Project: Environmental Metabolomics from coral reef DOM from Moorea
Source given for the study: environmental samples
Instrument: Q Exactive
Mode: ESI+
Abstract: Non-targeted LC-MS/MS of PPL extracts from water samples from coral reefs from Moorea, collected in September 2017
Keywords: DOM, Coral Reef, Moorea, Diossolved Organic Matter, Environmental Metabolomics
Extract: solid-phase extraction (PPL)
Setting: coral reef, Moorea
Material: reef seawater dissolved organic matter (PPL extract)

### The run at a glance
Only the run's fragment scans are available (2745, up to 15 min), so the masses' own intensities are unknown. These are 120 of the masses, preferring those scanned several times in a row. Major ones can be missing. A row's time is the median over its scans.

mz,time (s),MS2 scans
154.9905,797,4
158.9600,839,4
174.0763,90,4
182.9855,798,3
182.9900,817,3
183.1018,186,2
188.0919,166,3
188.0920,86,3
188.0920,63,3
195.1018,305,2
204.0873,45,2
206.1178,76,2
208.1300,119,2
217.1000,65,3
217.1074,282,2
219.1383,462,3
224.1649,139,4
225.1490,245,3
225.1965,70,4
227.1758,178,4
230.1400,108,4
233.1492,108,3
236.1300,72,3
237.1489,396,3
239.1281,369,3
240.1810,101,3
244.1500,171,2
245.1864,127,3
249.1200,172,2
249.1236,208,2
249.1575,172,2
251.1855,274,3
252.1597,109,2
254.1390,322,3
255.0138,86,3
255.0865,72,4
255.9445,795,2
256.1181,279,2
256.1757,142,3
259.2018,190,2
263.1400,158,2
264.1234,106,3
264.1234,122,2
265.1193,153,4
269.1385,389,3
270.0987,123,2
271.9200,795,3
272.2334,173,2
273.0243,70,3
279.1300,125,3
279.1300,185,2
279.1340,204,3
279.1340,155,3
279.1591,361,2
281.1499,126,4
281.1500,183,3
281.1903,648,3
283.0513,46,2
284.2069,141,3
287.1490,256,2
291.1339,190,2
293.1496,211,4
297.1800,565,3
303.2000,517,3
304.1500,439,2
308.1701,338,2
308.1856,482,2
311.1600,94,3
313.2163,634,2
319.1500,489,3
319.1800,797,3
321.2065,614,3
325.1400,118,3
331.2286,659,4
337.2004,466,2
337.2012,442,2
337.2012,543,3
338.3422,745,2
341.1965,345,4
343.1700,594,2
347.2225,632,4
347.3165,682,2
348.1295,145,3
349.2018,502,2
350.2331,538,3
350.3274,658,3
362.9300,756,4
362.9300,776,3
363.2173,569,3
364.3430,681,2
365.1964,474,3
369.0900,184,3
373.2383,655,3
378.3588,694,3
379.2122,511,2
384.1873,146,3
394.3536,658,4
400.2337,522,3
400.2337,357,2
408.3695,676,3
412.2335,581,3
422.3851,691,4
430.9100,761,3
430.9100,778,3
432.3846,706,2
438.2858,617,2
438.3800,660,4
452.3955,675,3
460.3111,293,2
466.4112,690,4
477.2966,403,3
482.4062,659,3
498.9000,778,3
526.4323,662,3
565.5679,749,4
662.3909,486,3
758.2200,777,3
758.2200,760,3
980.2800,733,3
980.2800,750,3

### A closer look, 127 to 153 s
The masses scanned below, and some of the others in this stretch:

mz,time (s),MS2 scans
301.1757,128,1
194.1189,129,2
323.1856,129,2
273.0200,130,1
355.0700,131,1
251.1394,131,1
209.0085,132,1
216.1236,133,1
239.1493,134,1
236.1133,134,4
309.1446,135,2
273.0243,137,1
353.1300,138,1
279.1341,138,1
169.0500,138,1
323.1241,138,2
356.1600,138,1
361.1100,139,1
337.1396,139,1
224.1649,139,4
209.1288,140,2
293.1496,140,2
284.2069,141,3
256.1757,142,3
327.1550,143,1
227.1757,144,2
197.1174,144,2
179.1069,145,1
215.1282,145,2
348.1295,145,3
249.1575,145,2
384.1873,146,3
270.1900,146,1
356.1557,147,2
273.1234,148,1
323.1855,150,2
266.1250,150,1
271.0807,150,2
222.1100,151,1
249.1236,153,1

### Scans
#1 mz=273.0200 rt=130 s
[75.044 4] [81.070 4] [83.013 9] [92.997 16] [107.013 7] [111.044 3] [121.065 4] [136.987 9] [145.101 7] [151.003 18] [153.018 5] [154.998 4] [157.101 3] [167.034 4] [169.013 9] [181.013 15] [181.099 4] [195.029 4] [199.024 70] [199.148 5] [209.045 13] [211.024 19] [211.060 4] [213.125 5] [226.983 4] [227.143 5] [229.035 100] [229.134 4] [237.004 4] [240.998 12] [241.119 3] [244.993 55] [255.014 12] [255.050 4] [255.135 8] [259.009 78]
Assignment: Small ions: 83.013 C4H3O2+. No formula scored well. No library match.

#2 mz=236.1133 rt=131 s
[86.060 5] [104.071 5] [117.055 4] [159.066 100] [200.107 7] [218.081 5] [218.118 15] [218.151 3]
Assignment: [M+NH4]+ of C9H14O6, probably triacetin, CC(=O)OCC(COC(C)=O)OC(C)=O.
Assigned peaks: 159.066 = C7H11O4+ (loss of C2H7NO2)
Structure candidates for C9H14O6 [M+NH4]+, most likely first: triacetin, CC(=O)OCC(COC(C)=O)OC(C)=O, p=0.82; 1,1-diacetyloxypropan-2-yl acetate, CC(=O)OC(C)C(OC(C)=O)OC(C)=O, p=0.04; none of these, p=0.14

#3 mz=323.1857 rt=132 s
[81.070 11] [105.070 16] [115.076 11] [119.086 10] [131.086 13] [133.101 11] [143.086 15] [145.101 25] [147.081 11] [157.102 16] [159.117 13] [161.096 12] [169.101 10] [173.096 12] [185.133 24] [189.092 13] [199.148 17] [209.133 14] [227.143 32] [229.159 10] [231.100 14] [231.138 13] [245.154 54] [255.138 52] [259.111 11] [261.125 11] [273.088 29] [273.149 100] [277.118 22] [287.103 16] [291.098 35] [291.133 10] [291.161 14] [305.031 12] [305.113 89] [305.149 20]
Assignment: Likely formula C18H26O5 ([M+H]+, ion C18H27O5+).
Assigned peaks: 81.070 = C6H9+; 105.070 = C8H9+; 115.076 = C6H11O2+; 119.086 = C9H11+; 133.101 = C10H13+; 143.086 = C11H11+; 147.081 = C10H11O+; 157.102 = C12H13+; 159.117 = C12H15+; 161.096 = C11H13O+; 169.101 = C13H13+; 173.096 = C12H13O+; 185.133 = C14H17+; 189.092 = C12H13O2+; 199.148 = C15H19+; 209.133 = C16H17+; 227.143 = C16H19O+; 229.159 = C16H21O+ (loss of C2H6O4); 231.138 = C15H19O2+ (loss of C3H8O3); 245.154 = C16H21O2+ (loss of C2H6O3); 255.138 = C17H19O2+; 273.149 = C17H21O3+

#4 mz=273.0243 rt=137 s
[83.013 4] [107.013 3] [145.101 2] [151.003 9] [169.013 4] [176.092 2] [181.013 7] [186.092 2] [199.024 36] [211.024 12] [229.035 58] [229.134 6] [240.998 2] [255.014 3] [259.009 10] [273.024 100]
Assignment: Ion formula probably C10H9O9+.
Assigned peaks: 83.013 = C4H3O2+; 169.013 = C7H5O5+; 181.013 = C8H5O5+ (loss of C2H4O4); 199.024 = C8H7O6+ (loss of C2H2O3); 211.024 = C9H7O6+ (loss of CH2O3); 229.035 = C9H9O7+ (loss of CO2); 255.014 = C10H7O8+ (loss of H2O); 259.009 = C9H7O9+ (loss of CH2); 273.024 = C10H9O9+ (precursor)

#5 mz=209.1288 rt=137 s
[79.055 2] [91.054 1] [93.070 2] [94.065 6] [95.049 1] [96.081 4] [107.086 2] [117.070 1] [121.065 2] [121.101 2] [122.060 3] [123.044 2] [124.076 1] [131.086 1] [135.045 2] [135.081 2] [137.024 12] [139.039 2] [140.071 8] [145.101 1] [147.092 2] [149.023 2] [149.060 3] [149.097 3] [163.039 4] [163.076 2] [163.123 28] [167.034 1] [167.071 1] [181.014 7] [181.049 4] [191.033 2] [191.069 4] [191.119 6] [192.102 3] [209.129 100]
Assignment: The ion is C11H17N2O2+.
Assigned peaks: 79.055 = C6H7+; 91.054 = C7H7+; 93.070 = C7H9+; 94.065 = C6H8N+; 95.049 = C6H7O+; 96.081 = C6H10N+; 107.086 = C8H11+; 117.070 = C9H9+ (loss of C2H8N2O2); 121.065 = C8H9O+ (loss of C3H8N2O); 121.101 = C9H13+ (loss of C2H4N2O2); 122.060 = C7H8NO+ (loss of C4H9NO); 123.044 = C7H7O2+ (loss of C4H10N2); 135.045 = C8H7O2+ (loss of C3H10N2); 135.081 = C9H11O+ (loss of C2H6N2O); 140.071 = C7H10NO2+ (loss of C4H7N); 147.092 = C9H11N2+ (loss of C2H6O2); 149.060 = C9H9O2+ (loss of C2H8N2); 149.097 = C10H13O+ (loss of CH4N2O); 163.076 = C10H11O2+ (loss of CH6N2); 163.123 = C10H15N2+ (loss of CH2O2); 192.102 = C11H14NO2+ (loss of NH3); 209.129 = C11H17N2O2+ (precursor)

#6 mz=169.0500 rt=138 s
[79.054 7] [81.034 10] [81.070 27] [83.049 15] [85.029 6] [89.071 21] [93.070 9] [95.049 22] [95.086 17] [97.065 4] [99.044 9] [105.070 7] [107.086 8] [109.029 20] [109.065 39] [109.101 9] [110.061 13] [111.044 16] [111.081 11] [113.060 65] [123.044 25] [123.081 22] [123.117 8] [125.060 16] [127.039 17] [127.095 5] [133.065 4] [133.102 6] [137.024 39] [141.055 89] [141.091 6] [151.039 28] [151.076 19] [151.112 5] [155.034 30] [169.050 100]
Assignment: The ion is C8H9O4+.
Assigned peaks: 79.054 = C6H7+ (loss of C2H2O4); 81.034 = C5H5O+ (loss of C3H4O3); 81.070 = C6H9+ (loss of C2O4); 83.049 = C5H7O+ (loss of C3H2O3); 85.029 = C4H5O2+ (loss of C4H4O2); 95.049 = C6H7O+ (loss of C2H2O3); 97.065 = C6H9O+ (loss of C2O3); 99.044 = C5H7O2+ (loss of C3H2O2); 109.029 = C6H5O2+ (loss of C2H4O2); 111.044 = C6H7O2+ (loss of C2H2O2); 113.060 = C6H9O2+ (loss of C2O2); 123.044 = C7H7O2+ (loss of CH2O2); 125.060 = C7H9O2+ (loss of CO2); 127.039 = C6H7O3+ (loss of C2H2O); 137.024 = C7H5O3+ (loss of CH4O); 141.055 = C7H9O3+ (loss of CO); 151.039 = C8H7O3+ (loss of H2O); 155.034 = C7H7O4+ (loss of CH2); 169.050 = C8H9O4+ (precursor)

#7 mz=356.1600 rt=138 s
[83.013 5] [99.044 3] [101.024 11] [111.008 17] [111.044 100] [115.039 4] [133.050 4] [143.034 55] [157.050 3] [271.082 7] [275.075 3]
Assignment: Small ions: 143.034 C6H7O4+, 111.044 C6H7O2+, 111.008 C5H3O3+, 101.024 C4H5O3+, 83.013 C4H3O2+. No formula scored well. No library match.

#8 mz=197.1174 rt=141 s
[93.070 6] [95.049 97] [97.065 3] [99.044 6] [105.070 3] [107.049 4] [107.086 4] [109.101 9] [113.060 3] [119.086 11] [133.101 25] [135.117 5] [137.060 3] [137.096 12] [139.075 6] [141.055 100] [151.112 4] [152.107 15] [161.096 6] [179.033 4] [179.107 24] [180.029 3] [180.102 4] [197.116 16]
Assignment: The ion is C11H17O3+.
Assigned peaks: 93.070 = C7H9+; 95.049 = C6H7O+; 99.044 = C5H7O2+ (loss of C6H10O); 107.086 = C8H11+ (loss of C3H6O3); 109.101 = C8H13+ (loss of C3H4O3); 119.086 = C9H11+ (loss of C2H6O3); 133.101 = C10H13+ (loss of CH2O2 + H2O); 135.117 = C10H15+ (loss of CH2O3); 137.096 = C9H13O+ (loss of C2H4O2); 139.075 = C8H11O2+ (loss of C3H6O); 141.055 = C7H9O3+ (loss of C4H8); 161.096 = C11H13O+ (loss of 2 H2O); 179.107 = C11H15O2+ (loss of H2O); 197.116 = C11H17O3+ (precursor)

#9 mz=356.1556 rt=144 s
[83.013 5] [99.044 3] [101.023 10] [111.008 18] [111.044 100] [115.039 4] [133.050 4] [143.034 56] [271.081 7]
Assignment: Likely formula C13H22O10 ([M+NH4]+, ion C13H26NO10+). Class: Organooxygen compounds.
Assigned peaks: 83.013 = C4H3O2+; 101.023 = C4H5O3+; 111.008 = C5H3O3+; 111.044 = C6H7O2+; 143.034 = C6H7O4+; 271.081 = C12H15O7+

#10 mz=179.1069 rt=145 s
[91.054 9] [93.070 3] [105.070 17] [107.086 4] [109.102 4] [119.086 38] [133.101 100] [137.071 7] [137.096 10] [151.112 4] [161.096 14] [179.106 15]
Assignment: The ion is C11H15O2+.
Assigned peaks: 91.054 = C7H7+ (loss of C4H8O2); 105.070 = C8H9+ (loss of C3H6O2); 119.086 = C9H11+ (loss of C2H4O2); 133.101 = C10H13+ (loss of CH2O2); 137.096 = C9H13O+ (loss of C2H2O); 161.096 = C11H13O+ (loss of H2O); 179.106 = C11H15O2+ (precursor)

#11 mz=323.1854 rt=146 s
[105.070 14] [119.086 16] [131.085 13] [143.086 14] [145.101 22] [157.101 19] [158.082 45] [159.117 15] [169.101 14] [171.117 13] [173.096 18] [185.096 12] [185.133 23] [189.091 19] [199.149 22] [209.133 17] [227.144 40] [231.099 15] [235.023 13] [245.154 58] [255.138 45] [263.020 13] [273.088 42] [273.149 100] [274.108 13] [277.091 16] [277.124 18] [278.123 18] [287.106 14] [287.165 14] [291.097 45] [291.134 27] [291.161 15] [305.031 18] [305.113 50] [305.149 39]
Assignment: Likely formula C18H26O5 ([M+H]+, ion C18H27O5+).
Assigned peaks: 105.070 = C8H9+; 119.086 = C9H11+; 143.086 = C11H11+; 157.101 = C12H13+; 159.117 = C12H15+; 169.101 = C13H13+; 171.117 = C13H15+; 173.096 = C12H13O+; 185.133 = C14H17+; 189.091 = C12H13O2+; 199.149 = C15H19+; 209.133 = C16H17+; 227.144 = C16H19O+; 245.154 = C16H21O2+ (loss of C2H6O3); 255.138 = C17H19O2+; 273.149 = C17H21O3+; 287.165 = C18H23O3+ (loss of 2 H2O)

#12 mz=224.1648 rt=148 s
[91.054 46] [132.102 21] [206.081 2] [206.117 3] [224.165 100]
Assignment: Ion formula probably C13H22NO2+. Class: Benzene and substituted derivatives.
Assigned peaks: 91.054 = C7H7+; 132.102 = C6H14NO2+ (loss of C7H8); 224.165 = C13H22NO2+ (precursor)

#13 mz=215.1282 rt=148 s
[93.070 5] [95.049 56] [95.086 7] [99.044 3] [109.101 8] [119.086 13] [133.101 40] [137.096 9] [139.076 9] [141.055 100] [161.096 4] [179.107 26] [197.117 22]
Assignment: Likely formula C11H18O4 ([M+H]+, ion C11H19O4+).
Assigned peaks: 93.070 = C7H9+; 95.049 = C6H7O+; 95.086 = C7H11+; 109.101 = C8H13+; 119.086 = C9H11+; 133.101 = C10H13+; 137.096 = C9H13O+ (loss of C2H6O3); 139.076 = C8H11O2+ (loss of C3H8O2); 141.055 = C7H9O3+ (loss of C4H10O); 161.096 = C11H13O+ (loss of 3 H2O); 179.107 = C11H15O2+ (loss of 2 H2O); 197.117 = C11H17O3+ (loss of H2O)

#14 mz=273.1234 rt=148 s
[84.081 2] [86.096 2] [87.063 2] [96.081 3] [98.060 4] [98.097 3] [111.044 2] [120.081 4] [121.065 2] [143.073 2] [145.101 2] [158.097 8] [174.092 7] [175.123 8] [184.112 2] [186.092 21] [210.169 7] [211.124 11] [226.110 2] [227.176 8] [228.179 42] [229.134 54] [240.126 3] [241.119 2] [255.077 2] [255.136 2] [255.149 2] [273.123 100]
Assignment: The ion is C15H17N2O3+.
Assigned peaks: 96.081 = C6H10N+; 98.060 = C5H8NO+; 98.097 = C6H12N+; 111.044 = C6H7O2+; 120.081 = C8H10N+; 158.097 = C11H12N+; 174.092 = C11H12NO+ (loss of C4H5NO2); 175.123 = C11H15N2+ (loss of C4H2O3); 186.092 = C12H12NO+ (loss of C3H5NO2); 211.124 = C14H15N2+ (loss of CH2O3); 229.134 = C14H17N2O+ (loss of CO2); 273.123 = C15H17N2O3+ (precursor)

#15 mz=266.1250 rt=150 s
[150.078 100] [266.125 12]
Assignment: Likely formula C11H15N5O3 ([M+H]+, ion C11H16N5O3+). Class: Purine nucleosides.
Assigned peaks: 150.078 = C6H8N5+; 266.125 = C11H16N5O3+ (precursor)

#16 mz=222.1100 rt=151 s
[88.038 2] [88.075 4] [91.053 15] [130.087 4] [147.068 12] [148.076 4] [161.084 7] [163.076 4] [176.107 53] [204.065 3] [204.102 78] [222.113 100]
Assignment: Likely formula C12H15NO3 ([M+H]+, ion C12H16NO3+).
Assigned peaks: 130.087 = C6H12NO2+ (loss of C6H4O); 147.068 = C9H9NO+•; 148.076 = C9H10NO+ (loss of C3H6O2); 163.076 = C10H11O2+ (loss of C2H5NO); 176.107 = C11H14NO+ (loss of CH2O2); 204.102 = C12H14NO2+ (loss of H2O); 222.113 = C12H16NO3+ (precursor)

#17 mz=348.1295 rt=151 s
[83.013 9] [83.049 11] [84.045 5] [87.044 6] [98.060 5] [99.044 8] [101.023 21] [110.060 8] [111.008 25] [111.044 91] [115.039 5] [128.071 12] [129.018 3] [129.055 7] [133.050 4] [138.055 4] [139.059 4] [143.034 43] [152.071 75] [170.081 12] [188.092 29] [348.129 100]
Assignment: Ion formula probably C14H22NO9+.
Assigned peaks: 83.013 = C4H3O2+; 83.049 = C5H7O+; 84.045 = C4H6NO+; 87.044 = C4H7O2+; 98.060 = C5H8NO+; 99.044 = C5H7O2+; 101.023 = C4H5O3+; 110.060 = C6H8NO+; 111.008 = C5H3O3+; 111.044 = C6H7O2+; 115.039 = C5H7O3+; 128.071 = C6H10NO2+; 129.055 = C6H9O3+; 133.050 = C5H9O4+; 138.055 = C7H8NO2+; 143.034 = C6H7O4+; 152.071 = C8H10NO2+; 170.081 = C8H12NO3+; 188.092 = C8H14NO4+; 348.129 = C14H22NO9+ (precursor)

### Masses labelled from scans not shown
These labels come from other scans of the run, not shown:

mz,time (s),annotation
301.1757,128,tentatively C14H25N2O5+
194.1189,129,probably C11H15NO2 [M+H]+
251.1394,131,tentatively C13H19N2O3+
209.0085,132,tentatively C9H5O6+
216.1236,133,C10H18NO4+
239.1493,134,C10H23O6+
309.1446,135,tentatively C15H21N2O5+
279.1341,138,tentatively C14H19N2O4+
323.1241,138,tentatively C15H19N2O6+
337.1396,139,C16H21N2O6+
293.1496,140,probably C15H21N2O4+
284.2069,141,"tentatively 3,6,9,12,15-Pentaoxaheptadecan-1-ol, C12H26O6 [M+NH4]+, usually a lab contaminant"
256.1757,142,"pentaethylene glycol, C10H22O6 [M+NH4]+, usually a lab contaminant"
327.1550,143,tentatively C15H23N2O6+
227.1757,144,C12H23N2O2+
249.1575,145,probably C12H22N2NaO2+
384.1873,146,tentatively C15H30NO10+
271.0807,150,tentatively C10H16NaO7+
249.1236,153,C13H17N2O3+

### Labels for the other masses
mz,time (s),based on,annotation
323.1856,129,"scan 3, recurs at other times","probably C18H26O5 [M+H]+ (perhaps background, or a peak's tail)"
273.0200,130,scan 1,unassigned
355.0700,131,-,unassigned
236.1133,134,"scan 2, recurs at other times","likely triacetin, C9H14O6 [M+NH4]+ (perhaps background, or a peak's tail)"
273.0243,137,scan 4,tentatively C10H9O9+
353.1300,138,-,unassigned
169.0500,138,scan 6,C8H9O4+
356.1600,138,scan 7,unassigned
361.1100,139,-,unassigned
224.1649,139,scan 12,tentatively C13H22NO2+
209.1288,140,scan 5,C11H17N2O2+
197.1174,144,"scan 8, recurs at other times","C11H17O3+ (perhaps background, or a peak's tail)"
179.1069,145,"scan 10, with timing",probably [M+H-2H2O]+ of the molecule that gives 215.1282 (C11H18O4)
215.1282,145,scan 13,probably C11H18O4 [M+H]+
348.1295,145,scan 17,tentatively C14H22NO9+
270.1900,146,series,"likely an ethoxylated polymer, in a series with steps of C2H4O"
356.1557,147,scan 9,probably C13H22O10 [M+NH4]+
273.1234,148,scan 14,C15H17N2O3+
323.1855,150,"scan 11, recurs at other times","probably C18H26O5 [M+H]+ (perhaps background, or a peak's tail)"
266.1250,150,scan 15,probably C11H15N5O3 [M+H]+
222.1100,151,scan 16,probably C12H15NO3 [M+H]+

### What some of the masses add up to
- At 145 s, 2 masses probably come from one molecule, C11H18O4: 215.1282 [M+H]+ and 179.1069 [M+H-2H2O]+.